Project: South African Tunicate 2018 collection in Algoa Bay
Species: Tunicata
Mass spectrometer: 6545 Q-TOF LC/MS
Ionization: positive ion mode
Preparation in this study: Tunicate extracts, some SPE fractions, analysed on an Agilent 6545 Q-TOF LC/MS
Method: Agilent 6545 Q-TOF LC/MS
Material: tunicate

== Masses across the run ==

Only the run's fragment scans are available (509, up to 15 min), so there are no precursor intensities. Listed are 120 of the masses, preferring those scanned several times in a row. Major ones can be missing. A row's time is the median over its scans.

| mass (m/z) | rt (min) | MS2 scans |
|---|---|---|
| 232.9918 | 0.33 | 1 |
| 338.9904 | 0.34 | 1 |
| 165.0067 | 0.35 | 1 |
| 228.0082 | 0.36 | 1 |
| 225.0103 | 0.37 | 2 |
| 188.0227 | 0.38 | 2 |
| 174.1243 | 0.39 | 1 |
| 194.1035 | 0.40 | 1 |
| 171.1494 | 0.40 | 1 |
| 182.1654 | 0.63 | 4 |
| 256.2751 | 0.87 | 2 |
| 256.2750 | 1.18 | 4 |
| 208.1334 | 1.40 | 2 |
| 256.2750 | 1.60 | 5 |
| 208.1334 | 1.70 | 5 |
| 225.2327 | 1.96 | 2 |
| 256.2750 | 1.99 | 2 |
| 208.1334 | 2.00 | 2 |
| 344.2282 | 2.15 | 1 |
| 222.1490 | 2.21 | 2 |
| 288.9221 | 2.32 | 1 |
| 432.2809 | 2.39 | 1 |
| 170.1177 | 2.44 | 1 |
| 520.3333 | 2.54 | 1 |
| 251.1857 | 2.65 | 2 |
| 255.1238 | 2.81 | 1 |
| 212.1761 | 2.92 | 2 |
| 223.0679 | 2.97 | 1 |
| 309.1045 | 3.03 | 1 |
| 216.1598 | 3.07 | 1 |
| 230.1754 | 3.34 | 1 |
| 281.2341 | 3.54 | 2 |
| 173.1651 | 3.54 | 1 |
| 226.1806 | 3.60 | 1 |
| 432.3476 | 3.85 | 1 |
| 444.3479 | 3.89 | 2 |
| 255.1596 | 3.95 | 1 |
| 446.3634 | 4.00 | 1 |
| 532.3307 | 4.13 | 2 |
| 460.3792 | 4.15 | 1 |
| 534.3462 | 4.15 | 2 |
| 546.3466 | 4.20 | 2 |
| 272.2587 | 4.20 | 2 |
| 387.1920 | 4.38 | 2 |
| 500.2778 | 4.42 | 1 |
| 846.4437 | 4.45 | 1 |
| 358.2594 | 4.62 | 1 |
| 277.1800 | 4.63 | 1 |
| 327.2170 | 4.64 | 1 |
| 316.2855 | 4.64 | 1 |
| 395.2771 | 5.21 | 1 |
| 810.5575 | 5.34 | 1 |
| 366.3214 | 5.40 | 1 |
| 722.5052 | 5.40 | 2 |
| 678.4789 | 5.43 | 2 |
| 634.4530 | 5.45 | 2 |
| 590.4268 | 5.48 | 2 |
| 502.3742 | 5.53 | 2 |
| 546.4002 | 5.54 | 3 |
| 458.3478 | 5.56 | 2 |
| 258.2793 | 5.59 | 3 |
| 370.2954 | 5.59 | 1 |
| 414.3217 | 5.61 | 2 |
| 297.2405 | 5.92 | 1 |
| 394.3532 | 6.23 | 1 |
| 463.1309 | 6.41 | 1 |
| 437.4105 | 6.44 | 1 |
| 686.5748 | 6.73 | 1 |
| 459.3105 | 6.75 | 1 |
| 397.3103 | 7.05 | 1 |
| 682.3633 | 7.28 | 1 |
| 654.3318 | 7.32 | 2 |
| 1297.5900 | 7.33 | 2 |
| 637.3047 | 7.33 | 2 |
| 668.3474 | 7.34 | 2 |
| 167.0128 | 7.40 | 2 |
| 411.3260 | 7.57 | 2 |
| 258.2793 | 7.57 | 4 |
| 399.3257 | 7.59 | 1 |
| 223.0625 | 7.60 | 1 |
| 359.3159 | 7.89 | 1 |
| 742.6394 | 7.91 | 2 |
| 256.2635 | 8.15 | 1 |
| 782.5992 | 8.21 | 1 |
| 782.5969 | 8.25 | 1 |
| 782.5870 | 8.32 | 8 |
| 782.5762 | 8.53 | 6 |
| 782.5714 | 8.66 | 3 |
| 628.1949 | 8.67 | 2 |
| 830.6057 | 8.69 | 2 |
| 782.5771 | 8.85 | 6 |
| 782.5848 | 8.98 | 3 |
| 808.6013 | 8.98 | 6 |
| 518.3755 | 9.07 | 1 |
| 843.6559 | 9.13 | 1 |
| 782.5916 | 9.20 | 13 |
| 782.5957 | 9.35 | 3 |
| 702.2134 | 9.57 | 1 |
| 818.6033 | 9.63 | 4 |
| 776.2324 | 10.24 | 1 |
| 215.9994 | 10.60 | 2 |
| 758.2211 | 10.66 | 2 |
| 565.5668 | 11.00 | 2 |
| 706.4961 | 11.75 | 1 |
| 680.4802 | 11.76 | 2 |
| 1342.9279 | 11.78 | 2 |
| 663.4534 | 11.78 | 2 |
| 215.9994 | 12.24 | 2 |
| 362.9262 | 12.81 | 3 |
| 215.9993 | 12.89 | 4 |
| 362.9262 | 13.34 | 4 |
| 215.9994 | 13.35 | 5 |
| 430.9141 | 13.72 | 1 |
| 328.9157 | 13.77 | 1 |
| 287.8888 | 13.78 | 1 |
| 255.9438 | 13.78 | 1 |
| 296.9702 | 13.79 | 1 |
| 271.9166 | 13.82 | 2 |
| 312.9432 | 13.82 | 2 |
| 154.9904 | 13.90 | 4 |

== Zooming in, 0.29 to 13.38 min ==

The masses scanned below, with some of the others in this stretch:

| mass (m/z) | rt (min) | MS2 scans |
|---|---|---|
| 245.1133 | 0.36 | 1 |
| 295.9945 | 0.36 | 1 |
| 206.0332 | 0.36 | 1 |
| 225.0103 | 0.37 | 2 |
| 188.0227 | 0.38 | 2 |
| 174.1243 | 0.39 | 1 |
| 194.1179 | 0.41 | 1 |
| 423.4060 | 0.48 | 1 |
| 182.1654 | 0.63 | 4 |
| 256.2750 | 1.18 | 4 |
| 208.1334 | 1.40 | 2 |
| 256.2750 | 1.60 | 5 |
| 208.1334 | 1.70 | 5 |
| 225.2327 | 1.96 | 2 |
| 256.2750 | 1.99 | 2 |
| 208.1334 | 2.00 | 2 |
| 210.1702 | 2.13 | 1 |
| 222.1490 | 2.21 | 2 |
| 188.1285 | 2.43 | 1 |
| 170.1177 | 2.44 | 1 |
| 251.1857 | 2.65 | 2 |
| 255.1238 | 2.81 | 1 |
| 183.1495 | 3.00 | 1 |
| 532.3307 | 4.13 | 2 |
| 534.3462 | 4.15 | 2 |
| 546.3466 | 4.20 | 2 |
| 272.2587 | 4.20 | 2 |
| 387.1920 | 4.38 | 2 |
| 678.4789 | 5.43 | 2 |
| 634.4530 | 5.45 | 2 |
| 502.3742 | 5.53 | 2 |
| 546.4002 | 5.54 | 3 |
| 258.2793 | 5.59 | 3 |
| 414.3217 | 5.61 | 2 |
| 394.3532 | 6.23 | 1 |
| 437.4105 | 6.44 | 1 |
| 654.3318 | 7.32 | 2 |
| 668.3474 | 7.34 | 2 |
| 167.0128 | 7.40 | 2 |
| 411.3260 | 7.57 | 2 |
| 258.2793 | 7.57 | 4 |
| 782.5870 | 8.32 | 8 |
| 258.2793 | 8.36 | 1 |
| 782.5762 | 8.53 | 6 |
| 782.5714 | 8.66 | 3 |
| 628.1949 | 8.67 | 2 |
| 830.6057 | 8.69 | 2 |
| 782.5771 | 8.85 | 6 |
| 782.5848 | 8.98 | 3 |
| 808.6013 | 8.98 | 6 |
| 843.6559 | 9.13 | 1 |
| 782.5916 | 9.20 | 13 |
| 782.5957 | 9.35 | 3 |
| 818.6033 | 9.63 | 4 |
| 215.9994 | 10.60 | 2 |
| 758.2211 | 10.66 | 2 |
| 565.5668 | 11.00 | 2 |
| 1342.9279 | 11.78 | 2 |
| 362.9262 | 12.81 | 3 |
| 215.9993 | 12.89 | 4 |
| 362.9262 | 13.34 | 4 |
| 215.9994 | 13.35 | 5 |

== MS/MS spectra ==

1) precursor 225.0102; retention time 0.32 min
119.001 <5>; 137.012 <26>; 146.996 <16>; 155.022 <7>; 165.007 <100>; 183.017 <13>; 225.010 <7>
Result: Best ion formula, uncertain: C7H10KN2O2S+. Estimated probability 0.85.
Peak formulas, by exact mass: 225.010 = precursor | 165.007 = C5H6KN2O2+ (loss of C2H4S) | 155.022 = C4H8KN2O2+ (loss of C3H2S) | 146.996 = C5H4KN2O+ (loss of C2H6OS) | 137.012 = C4H6KN2O+ (loss of C3H4OS) | 119.001 = C4H4KN2+

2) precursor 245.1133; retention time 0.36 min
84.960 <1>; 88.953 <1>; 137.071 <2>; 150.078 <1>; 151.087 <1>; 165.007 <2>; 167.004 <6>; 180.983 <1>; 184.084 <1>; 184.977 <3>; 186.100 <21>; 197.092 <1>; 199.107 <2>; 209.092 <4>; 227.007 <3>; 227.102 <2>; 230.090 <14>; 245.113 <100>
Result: Likely Palythine, COC1=C(NCC(=O)O)CC(O)(CO)CC1=N (C10H16N2O5, [M+H]+). Estimated probability 0.76.
Peak formulas, by exact mass: 245.113 = precursor | 227.102 = C10H15N2O4+ (loss of H2O) | 209.092 = C10H13N2O3+ (loss of 2 H2O) | 199.107 = C9H15N2O3+ (loss of CH2O2) | 197.092 = C9H13N2O3+ (loss of CH4O2) | 151.087 = C8H11N2O+ (loss of C2H6O4) | 137.071 = C7H9N2O+
Structure candidates for C10H16N2O5 [M+H]+, most likely first: Palythine, COC1=C(NCC(=O)O)CC(O)(CO)CC1=N, p=0.76 | something else, p=0.24

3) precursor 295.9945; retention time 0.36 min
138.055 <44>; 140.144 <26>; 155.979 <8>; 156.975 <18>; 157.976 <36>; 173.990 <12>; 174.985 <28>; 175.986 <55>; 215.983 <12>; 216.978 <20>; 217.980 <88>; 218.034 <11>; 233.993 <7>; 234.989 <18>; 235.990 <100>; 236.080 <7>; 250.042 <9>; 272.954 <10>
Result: Reads as inorganic or metal-containing ion. Estimated probability 0.80.

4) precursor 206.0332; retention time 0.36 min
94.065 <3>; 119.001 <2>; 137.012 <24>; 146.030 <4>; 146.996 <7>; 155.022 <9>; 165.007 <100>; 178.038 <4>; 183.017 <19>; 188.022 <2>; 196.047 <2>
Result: Likely calcium adduct ion: CaC5H12NO5+. Estimated probability 0.82.

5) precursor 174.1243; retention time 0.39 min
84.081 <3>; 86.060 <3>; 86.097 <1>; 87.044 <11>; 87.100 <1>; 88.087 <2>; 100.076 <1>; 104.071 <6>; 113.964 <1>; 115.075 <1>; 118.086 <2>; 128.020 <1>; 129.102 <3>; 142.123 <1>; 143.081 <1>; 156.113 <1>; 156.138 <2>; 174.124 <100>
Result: C7H16N3O2+; most likely C7H15N3O2 as [M+H]+. No structure assigned. Estimated probability 0.79.
Peak formulas, by exact mass: 174.124 = precursor | 156.113 = C7H14N3O+ (loss of H2O) | 143.081 = C6H11N2O2+ (loss of CH5N) | 129.102 = C6H13N2O+ (loss of CH3NO) | 118.086 = C5H12NO2+ (loss of C2H4N2) | 115.075 = C6H11O2+ (loss of CH5N3) | 104.071 = C4H10NO2+ (loss of C3H6N2) | 100.076 = C5H10NO+ (loss of C2H6N2O) | 88.087 = C3H10N3+ (loss of C4H6O2) | 87.044 = C4H7O2+ (loss of C3H9N3) | 86.097 = C5H12N+ (loss of C2H4N2O2) | 86.060 = C4H8NO+ (loss of C3H8N2O) | 84.081 = C5H10N+ (loss of C2H6N2O2)

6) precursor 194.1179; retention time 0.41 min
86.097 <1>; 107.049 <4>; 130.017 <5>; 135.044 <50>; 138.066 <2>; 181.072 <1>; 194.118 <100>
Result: Composition C11H16NO2+; not identified further. Estimated probability 0.99.
Peak formulas, by exact mass: 194.118 = precursor | 135.044 = C8H7O2+ (loss of C3H9N) | 107.049 = C7H7O+ (loss of C4H9NO)

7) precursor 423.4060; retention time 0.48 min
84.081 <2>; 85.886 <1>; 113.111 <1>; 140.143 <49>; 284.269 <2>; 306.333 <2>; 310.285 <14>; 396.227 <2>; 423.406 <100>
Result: C25H51N4O+; most likely C25H50N4O as [M+H]+. No structure assigned. Estimated probability 0.99.
Peak formulas, by exact mass: 423.406 = precursor | 310.285 = C18H36N3O+ | 140.143 = C9H18N+
Structure candidates for C25H50N4O [M+H]+, most likely first: CC1(C)CC(NCCCCCCN(C=O)C2CC(C)(C)NC(C)(C)C2)CC(C)(C)N1, p=0.06 | 2,7-bis[(2,2,6,6-tetramethylpiperidin-4-yl)amino]heptanal, CC1(C)CC(NCCCCCC(C=O)NC2CC(C)(C)NC(C)(C)C2)CC(C)(C)N1, p=0.05 | something else, p=0.89

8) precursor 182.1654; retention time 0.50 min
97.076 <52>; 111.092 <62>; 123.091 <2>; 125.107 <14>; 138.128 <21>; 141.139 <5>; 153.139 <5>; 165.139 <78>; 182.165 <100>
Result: C10H20N3+; most likely C10H19N3 as [M+H]+. No structure assigned. Estimated probability 0.81.
Peak formulas, by exact mass: 182.165 = precursor | 165.139 = C10H17N2+ (loss of NH3) | 153.139 = C9H17N2+ (loss of CH3N) | 141.139 = C8H17N2+ (loss of C2H3N) | 138.128 = C9H16N+ (loss of CH4N2) | 125.107 = C7H13N2+ (loss of C3H7N) | 111.092 = C6H11N2+ (loss of C4H9N) | 97.076 = C5H9N2+ (loss of C5H11N)

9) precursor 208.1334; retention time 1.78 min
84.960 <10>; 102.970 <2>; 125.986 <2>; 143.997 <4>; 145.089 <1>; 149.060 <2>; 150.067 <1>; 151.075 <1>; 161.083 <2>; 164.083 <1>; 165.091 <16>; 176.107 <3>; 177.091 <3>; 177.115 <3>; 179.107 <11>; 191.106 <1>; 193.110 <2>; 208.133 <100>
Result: Composition C12H18NO2+; not identified further. Estimated probability 1.00. Likely class: Tetrahydroisoquinolines.
Peak formulas, by exact mass: 208.133 = precursor | 191.106 = C12H15O2+ (loss of NH3) | 179.107 = C11H15O2+ (loss of CH3N) | 177.091 = C11H13O2+ (loss of CH5N) | 176.107 = C11H14NO+ (loss of CH4O) | 165.091 = C10H13O2+ (loss of C2H5N) | 149.060 = C9H9O2+ (loss of C3H9N)

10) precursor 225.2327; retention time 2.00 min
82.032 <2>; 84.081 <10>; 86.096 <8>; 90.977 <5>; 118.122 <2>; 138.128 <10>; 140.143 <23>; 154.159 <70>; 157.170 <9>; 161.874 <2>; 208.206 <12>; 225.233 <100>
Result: C14H29N2+; most likely C14H28N2 as [M+H]+. No structure assigned. Estimated probability 0.96.
Peak formulas, by exact mass: 225.233 = precursor | 208.206 = C14H26N+ (loss of NH3) | 157.170 = C9H21N2+ (loss of C5H8) | 154.159 = C10H20N+ (loss of C4H9N) | 140.143 = C9H18N+ (loss of C5H11N) | 138.128 = C9H16N+ (loss of C5H13N) | 86.096 = C5H12N+ | 84.081 = C5H10N+

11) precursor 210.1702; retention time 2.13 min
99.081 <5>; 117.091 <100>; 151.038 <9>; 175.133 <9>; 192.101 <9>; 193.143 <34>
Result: C9H24NO4+; most likely C9H20O4 as [M+NH4]+. No structure assigned. Estimated probability 0.98. Likely class: Organooxygen compounds.
Peak formulas, by exact mass: 193.143 = C9H21O4+ (loss of NH3) | 175.133 = C9H19O3+ (loss of H2O + NH3) | 117.091 = C6H13O2+ | 99.081 = C6H11O+
Structure candidates for C9H20O4 [M+NH4]+, most likely first: 1-[2-(2-hydroxypropoxy)propoxy]propan-2-ol, CC(O)COCC(C)OCC(C)O, p=0.12 | 3-[3-(3-hydroxypropoxy)propoxy]propan-1-ol, OCCCOCCCOCCCO, p=0.08 | something else, p=0.80

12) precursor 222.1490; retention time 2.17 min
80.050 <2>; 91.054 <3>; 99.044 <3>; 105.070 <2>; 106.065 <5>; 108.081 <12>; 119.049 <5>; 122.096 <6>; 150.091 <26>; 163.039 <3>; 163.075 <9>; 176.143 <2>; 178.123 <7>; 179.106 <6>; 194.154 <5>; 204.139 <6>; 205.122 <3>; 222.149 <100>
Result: Composition C13H20NO2+; not identified further. Estimated probability 0.93.
Peak formulas, by exact mass: 222.149 = precursor | 205.122 = C13H17O2+ (loss of NH3) | 204.139 = C13H18NO+ (loss of H2O) | 194.154 = C12H20NO+ (loss of CO) | 179.106 = C11H15O2+ (loss of C2H5N) | 178.123 = C11H16NO+ (loss of C2H4O) | 176.143 = C12H18N+ (loss of CH2O2) | 163.075 = C10H11O2+ (loss of C3H9N) | 150.091 = C9H12NO+ (loss of C4H8O) | 122.096 = C8H12N+ | 119.049 = C8H7O+ | 108.081 = C7H10N+ | 106.065 = C7H8N+ | 105.070 = C8H9+ | 99.044 = C5H7O2+ | 91.054 = C7H7+ | 80.050 = C5H6N+

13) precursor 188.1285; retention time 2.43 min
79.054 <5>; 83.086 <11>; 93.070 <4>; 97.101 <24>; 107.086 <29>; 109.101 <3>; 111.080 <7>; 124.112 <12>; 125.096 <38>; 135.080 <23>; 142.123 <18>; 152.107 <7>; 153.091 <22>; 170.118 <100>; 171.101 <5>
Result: Tentatively 9-amino-9-oxononanoic acid, NC(=O)CCCCCCCC(=O)O (C9H17NO3, [M+H]+). Estimated probability 0.53. Likely class: Fatty Acyls.
Peak formulas, by exact mass: 171.101 = C9H15O3+ (loss of NH3) | 170.118 = C9H16NO2+ (loss of H2O) | 153.091 = C9H13O2+ (loss of H2O + NH3) | 152.107 = C9H14NO+ (loss of 2 H2O) | 142.123 = C8H16NO+ (loss of CH2O2) | 135.080 = C9H11O+ (loss of 2 H2O + NH3) | 125.096 = C8H13O+ (loss of CH5NO2) | 124.112 = C8H14N+ (loss of CH2O2 + H2O) | 111.080 = C7H11O+ (loss of C2H7NO2) | 107.086 = C8H11+ | 97.101 = C7H13+ (loss of C2H5NO3) | 93.070 = C7H9+ | 83.086 = C6H11+ | 79.054 = C6H7+
Structure candidates for C9H17NO3 [M+H]+, most likely first: 9-amino-9-oxononanoic acid, NC(=O)CCCCCCCC(=O)O, p=0.53 | 8-amino-7-oxononanoic acid, CC(N)C(=O)CCCCCC(=O)O, p=0.07 | 8-amino-2-methyl-8-oxooctanoic acid, CC(CCCCCC(N)=O)C(=O)O, p=0.05 | something else, p=0.35

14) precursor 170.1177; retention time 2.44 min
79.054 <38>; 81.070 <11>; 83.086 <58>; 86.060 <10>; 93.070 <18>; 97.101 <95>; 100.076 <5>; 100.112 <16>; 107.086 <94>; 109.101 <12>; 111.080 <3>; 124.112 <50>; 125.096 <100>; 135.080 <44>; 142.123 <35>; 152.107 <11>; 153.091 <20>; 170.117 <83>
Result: Appears at about the same time as scan 13, and together they fit one molecule, C9H17NO3, as [M+H]+ there and [M+H-H2O]+ here. The ion is then C9H16NO2+.
Peak formulas, by exact mass: 170.117 = precursor | 153.091 = C9H13O2+ (loss of NH3) | 152.107 = C9H14NO+ (loss of H2O) | 142.123 = C8H16NO+ (loss of CO) | 135.080 = C9H11O+ (loss of H2O + NH3) | 125.096 = C8H13O+ (loss of CH3NO) | 124.112 = C8H14N+ (loss of CH2O2) | 109.101 = C8H13+ (loss of CH3NO2) | 107.086 = C8H11+ (loss of CH5NO2) | 100.112 = C6H14N+ (loss of C3H2O2) | 100.076 = C5H10NO+ (loss of C4H6O) | 97.101 = C7H13+ (loss of C2H3NO2) | 93.070 = C7H9+ (loss of C2H7NO2) | 86.060 = C4H8NO+ (loss of C5H8O) | 83.086 = C6H11+ (loss of C3H5NO2) | 81.070 = C6H9+ (loss of C3H7NO2) | 79.054 = C6H7+ (loss of C3H9NO2)

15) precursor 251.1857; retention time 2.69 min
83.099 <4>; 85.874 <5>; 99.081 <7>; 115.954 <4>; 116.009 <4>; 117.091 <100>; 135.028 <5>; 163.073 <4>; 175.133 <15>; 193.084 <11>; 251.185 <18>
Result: C12H27O5+; most likely C12H26O5 as [M+H]+. No structure assigned. Estimated probability 0.96. Likely class: Organooxygen compounds.
Peak formulas, by exact mass: 251.185 = precursor | 175.133 = C9H19O3+ (loss of C3H8O2) | 117.091 = C6H13O2+ | 99.081 = C6H11O+
Structure candidates for C12H26O5 [M+H]+, most likely first: CC(O)COCC(C)OC(C)COCC(C)O, p=0.29 | Tetrapropylene glycol, CC(O)COC(C)COC(C)COC(C)CO, p=0.18 | CC(O)COC(C)COCC(C)OCC(C)O, p=0.17 | 1-[2-[2-(2-hydroxypropoxy)propoxy]propoxy]propan-2-ol, CC(O)COCC(C)OCC(C)OCC(C)O, p=0.09 | 3-[3-[3-(3-hydroxypropoxy)propoxy]propoxy]propan-1-ol, OCCCOCCCOCCCOCCCO, p=0.09 | something else, p=0.18

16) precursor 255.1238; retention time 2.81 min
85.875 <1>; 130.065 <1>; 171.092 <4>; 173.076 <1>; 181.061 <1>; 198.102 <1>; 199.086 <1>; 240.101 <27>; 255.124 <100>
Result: C14H15N4O+; most likely C14H14N4O as [M+H]+. No structure assigned. Estimated probability 0.97.
Peak formulas, by exact mass: 255.124 = precursor | 198.102 = C12H12N3+ (loss of C2H3NO) | 171.092 = C11H11N2+ (loss of C3H4N2O)
Structure candidates for C14H14N4O [M+H]+, most likely first: [H]N=C1N(C)C(=O)C(=Cc2c[nH]c3ccccc23)N1C, p=0.44 | CN=C1N=C(O)C(=Cc2c[nH]c3ccccc23)N1C, p=0.18 | CNc1nc(C=C2C=Nc3ccccc32)c(O)n1C, p=0.09 | something else, p=0.29

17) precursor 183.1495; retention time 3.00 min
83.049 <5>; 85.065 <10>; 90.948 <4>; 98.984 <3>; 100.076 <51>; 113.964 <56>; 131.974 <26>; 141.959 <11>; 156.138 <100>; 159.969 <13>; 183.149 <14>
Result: C10H19N2O+; most likely C10H18N2O as [M+H]+. No structure assigned. Estimated probability 0.94.
Peak formulas, by exact mass: 183.149 = precursor | 156.138 = C9H18NO+ (loss of HCN) | 100.076 = C5H10NO+ (loss of C5H9N) | 85.065 = C5H9O+ (loss of C5H10N2) | 83.049 = C5H7O+

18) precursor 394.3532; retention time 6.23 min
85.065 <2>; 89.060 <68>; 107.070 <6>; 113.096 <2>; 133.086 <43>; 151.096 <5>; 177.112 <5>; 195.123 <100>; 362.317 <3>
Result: Tentatively 2-[2-[2-(2-tridecoxyethoxy)ethoxy]ethoxy]ethanol, CCCCCCCCCCCCCOCCOCCOCCOCCO or a related isomer (C21H44O5, [M+NH4]+). Estimated probability 0.63. Likely class: Organooxygen compounds.
Peak formulas, by exact mass: 195.123 = C8H19O5+ | 151.096 = C6H15O4+ | 107.070 = C4H11O3+

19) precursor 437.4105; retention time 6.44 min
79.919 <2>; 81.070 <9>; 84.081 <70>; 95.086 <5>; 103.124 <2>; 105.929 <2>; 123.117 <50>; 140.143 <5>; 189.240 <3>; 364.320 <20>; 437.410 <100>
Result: C27H53N2O2+; most likely C27H52N2O2 as [M+H]+. No structure assigned. Estimated probability 0.87.
Peak formulas, by exact mass: 437.410 = precursor | 364.320 = C23H42NO2+ (loss of C4H11N) | 140.143 = C9H18N+ | 123.117 = C9H15+ | 95.086 = C7H11+ | 84.081 = C5H10N+ | 81.070 = C6H9+
Structure candidates for C27H52N2O2 [M+H]+, most likely first: CCCCCCCCCCCCCCCCC(=O)C(=O)NC1CC(C)(C)NC(C)(C)C1 (in silico), p=0.13 | CCCCCCC(O)CC=CCCCCCCCC(=O)NC1CC(C)(C)NC(C)(C)C1 (in silico), p=0.07 | something else, p=0.80

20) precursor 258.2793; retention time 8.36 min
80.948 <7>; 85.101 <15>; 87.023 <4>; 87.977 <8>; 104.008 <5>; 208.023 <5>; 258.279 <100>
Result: Composition C16H36NO+; not identified further.

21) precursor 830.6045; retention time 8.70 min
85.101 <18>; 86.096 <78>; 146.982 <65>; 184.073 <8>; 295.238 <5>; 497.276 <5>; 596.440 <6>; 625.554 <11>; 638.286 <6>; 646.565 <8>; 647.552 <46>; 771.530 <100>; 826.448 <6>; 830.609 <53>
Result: Best ion formula, uncertain: C47H86NNaO7P+.
Peak formulas, by exact mass: 830.609 = precursor | 771.530 = C44H77NaO7P+ (loss of C3H9N) | 146.982 = C2H5NaO4P+ | 86.096 = C5H12N+ | 85.101 = C6H13+

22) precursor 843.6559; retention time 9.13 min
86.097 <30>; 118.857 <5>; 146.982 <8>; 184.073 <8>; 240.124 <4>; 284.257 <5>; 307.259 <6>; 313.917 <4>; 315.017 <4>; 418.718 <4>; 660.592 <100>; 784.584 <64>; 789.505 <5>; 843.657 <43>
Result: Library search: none. No formula scored well. Precursor loses C3H9N to 784.584. Fragments with one fitting formula: 86.097 C5H12N+.

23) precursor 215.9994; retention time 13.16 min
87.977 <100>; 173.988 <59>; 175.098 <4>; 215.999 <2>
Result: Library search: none. No formula scored well. Precursor loses C2H2O to 173.988.

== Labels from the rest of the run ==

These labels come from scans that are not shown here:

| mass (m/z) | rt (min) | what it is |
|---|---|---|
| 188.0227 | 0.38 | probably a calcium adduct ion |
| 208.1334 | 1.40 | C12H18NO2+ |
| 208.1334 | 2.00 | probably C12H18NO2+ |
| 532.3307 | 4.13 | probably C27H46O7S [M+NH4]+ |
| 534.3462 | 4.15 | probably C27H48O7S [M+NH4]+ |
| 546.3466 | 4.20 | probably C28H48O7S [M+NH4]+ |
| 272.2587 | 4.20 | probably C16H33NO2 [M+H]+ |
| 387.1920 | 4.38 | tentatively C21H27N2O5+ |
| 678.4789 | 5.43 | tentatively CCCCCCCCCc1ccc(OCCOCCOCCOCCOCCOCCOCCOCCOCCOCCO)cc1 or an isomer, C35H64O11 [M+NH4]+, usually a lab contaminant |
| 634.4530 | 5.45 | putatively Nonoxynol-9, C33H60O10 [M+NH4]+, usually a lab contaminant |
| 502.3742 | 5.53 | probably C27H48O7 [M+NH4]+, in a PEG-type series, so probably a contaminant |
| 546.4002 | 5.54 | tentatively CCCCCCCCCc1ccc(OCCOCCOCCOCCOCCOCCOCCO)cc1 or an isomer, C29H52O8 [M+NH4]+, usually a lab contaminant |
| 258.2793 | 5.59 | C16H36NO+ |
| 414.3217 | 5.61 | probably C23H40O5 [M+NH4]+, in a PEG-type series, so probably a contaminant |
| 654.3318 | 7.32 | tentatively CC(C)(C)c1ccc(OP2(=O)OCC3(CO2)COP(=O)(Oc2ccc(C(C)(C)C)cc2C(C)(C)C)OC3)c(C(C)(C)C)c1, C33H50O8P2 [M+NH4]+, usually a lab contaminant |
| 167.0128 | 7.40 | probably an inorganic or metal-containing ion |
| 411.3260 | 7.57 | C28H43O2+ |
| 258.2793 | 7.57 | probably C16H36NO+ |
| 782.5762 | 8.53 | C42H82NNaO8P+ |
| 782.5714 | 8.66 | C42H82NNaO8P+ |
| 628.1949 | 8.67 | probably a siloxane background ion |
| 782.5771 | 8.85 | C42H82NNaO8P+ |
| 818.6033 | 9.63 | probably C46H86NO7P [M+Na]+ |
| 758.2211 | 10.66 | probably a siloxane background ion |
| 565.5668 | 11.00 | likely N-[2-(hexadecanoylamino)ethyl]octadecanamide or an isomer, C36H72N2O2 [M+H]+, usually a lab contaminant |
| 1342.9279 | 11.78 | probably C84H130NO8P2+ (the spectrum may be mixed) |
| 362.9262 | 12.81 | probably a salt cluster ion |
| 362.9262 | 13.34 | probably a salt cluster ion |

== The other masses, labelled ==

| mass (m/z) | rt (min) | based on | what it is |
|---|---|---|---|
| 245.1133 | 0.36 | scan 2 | likely Palythine, C10H16N2O5 [M+H]+ |
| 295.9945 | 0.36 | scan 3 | probably an inorganic or metal-containing ion |
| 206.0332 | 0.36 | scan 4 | probably a calcium adduct ion |
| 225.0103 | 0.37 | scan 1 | tentatively C7H10KN2O2S+ |
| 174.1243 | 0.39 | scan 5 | probably C7H15N3O2 [M+H]+ |
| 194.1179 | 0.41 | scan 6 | C11H16NO2+ |
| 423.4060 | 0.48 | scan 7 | probably C25H50N4O [M+H]+ |
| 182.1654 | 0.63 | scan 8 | probably C10H19N3 [M+H]+ |
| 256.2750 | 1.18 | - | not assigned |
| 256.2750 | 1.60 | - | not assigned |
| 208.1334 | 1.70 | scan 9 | C12H18NO2+ |
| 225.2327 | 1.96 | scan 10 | probably C14H28N2 [M+H]+ |
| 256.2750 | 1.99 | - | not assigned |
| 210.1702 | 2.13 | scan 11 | probably C9H20O4 [M+NH4]+ |
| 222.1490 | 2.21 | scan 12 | C13H20NO2+ |
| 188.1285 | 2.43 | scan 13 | tentatively 9-amino-9-oxononanoic acid, C9H17NO3 [M+H]+ |
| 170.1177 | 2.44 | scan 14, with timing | probably [M+H-H2O]+ of the molecule that gives 188.1285 (tentatively 9-amino-9-oxononanoic acid) |
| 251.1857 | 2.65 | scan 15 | probably C12H26O5 [M+H]+ |
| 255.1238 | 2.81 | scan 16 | probably C14H14N4O [M+H]+ |
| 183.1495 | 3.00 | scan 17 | probably C10H18N2O [M+H]+ |
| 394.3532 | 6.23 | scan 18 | tentatively 2-[2-[2-(2-tridecoxyethoxy)ethoxy]ethoxy]ethanol or an isomer, C21H44O5 [M+NH4]+, usually a lab contaminant |
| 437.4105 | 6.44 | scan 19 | probably C27H52N2O2 [M+H]+ |
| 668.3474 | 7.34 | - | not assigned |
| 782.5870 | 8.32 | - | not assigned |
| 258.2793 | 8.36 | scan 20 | probably C16H36NO+ |
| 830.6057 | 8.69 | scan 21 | tentatively C47H86NNaO7P+ |
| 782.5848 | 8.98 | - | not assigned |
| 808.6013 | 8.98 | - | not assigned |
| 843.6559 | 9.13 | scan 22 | not assigned |
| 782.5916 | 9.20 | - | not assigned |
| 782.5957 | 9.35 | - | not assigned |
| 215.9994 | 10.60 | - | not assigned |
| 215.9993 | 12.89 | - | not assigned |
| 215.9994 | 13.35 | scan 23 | not assigned |

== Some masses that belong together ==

- At 2.43 min, 2 masses probably come from one molecule, tentatively 9-amino-9-oxononanoic acid (C9H17NO3): 188.1285 [M+H]+ and 170.1177 [M+H-H2O]+.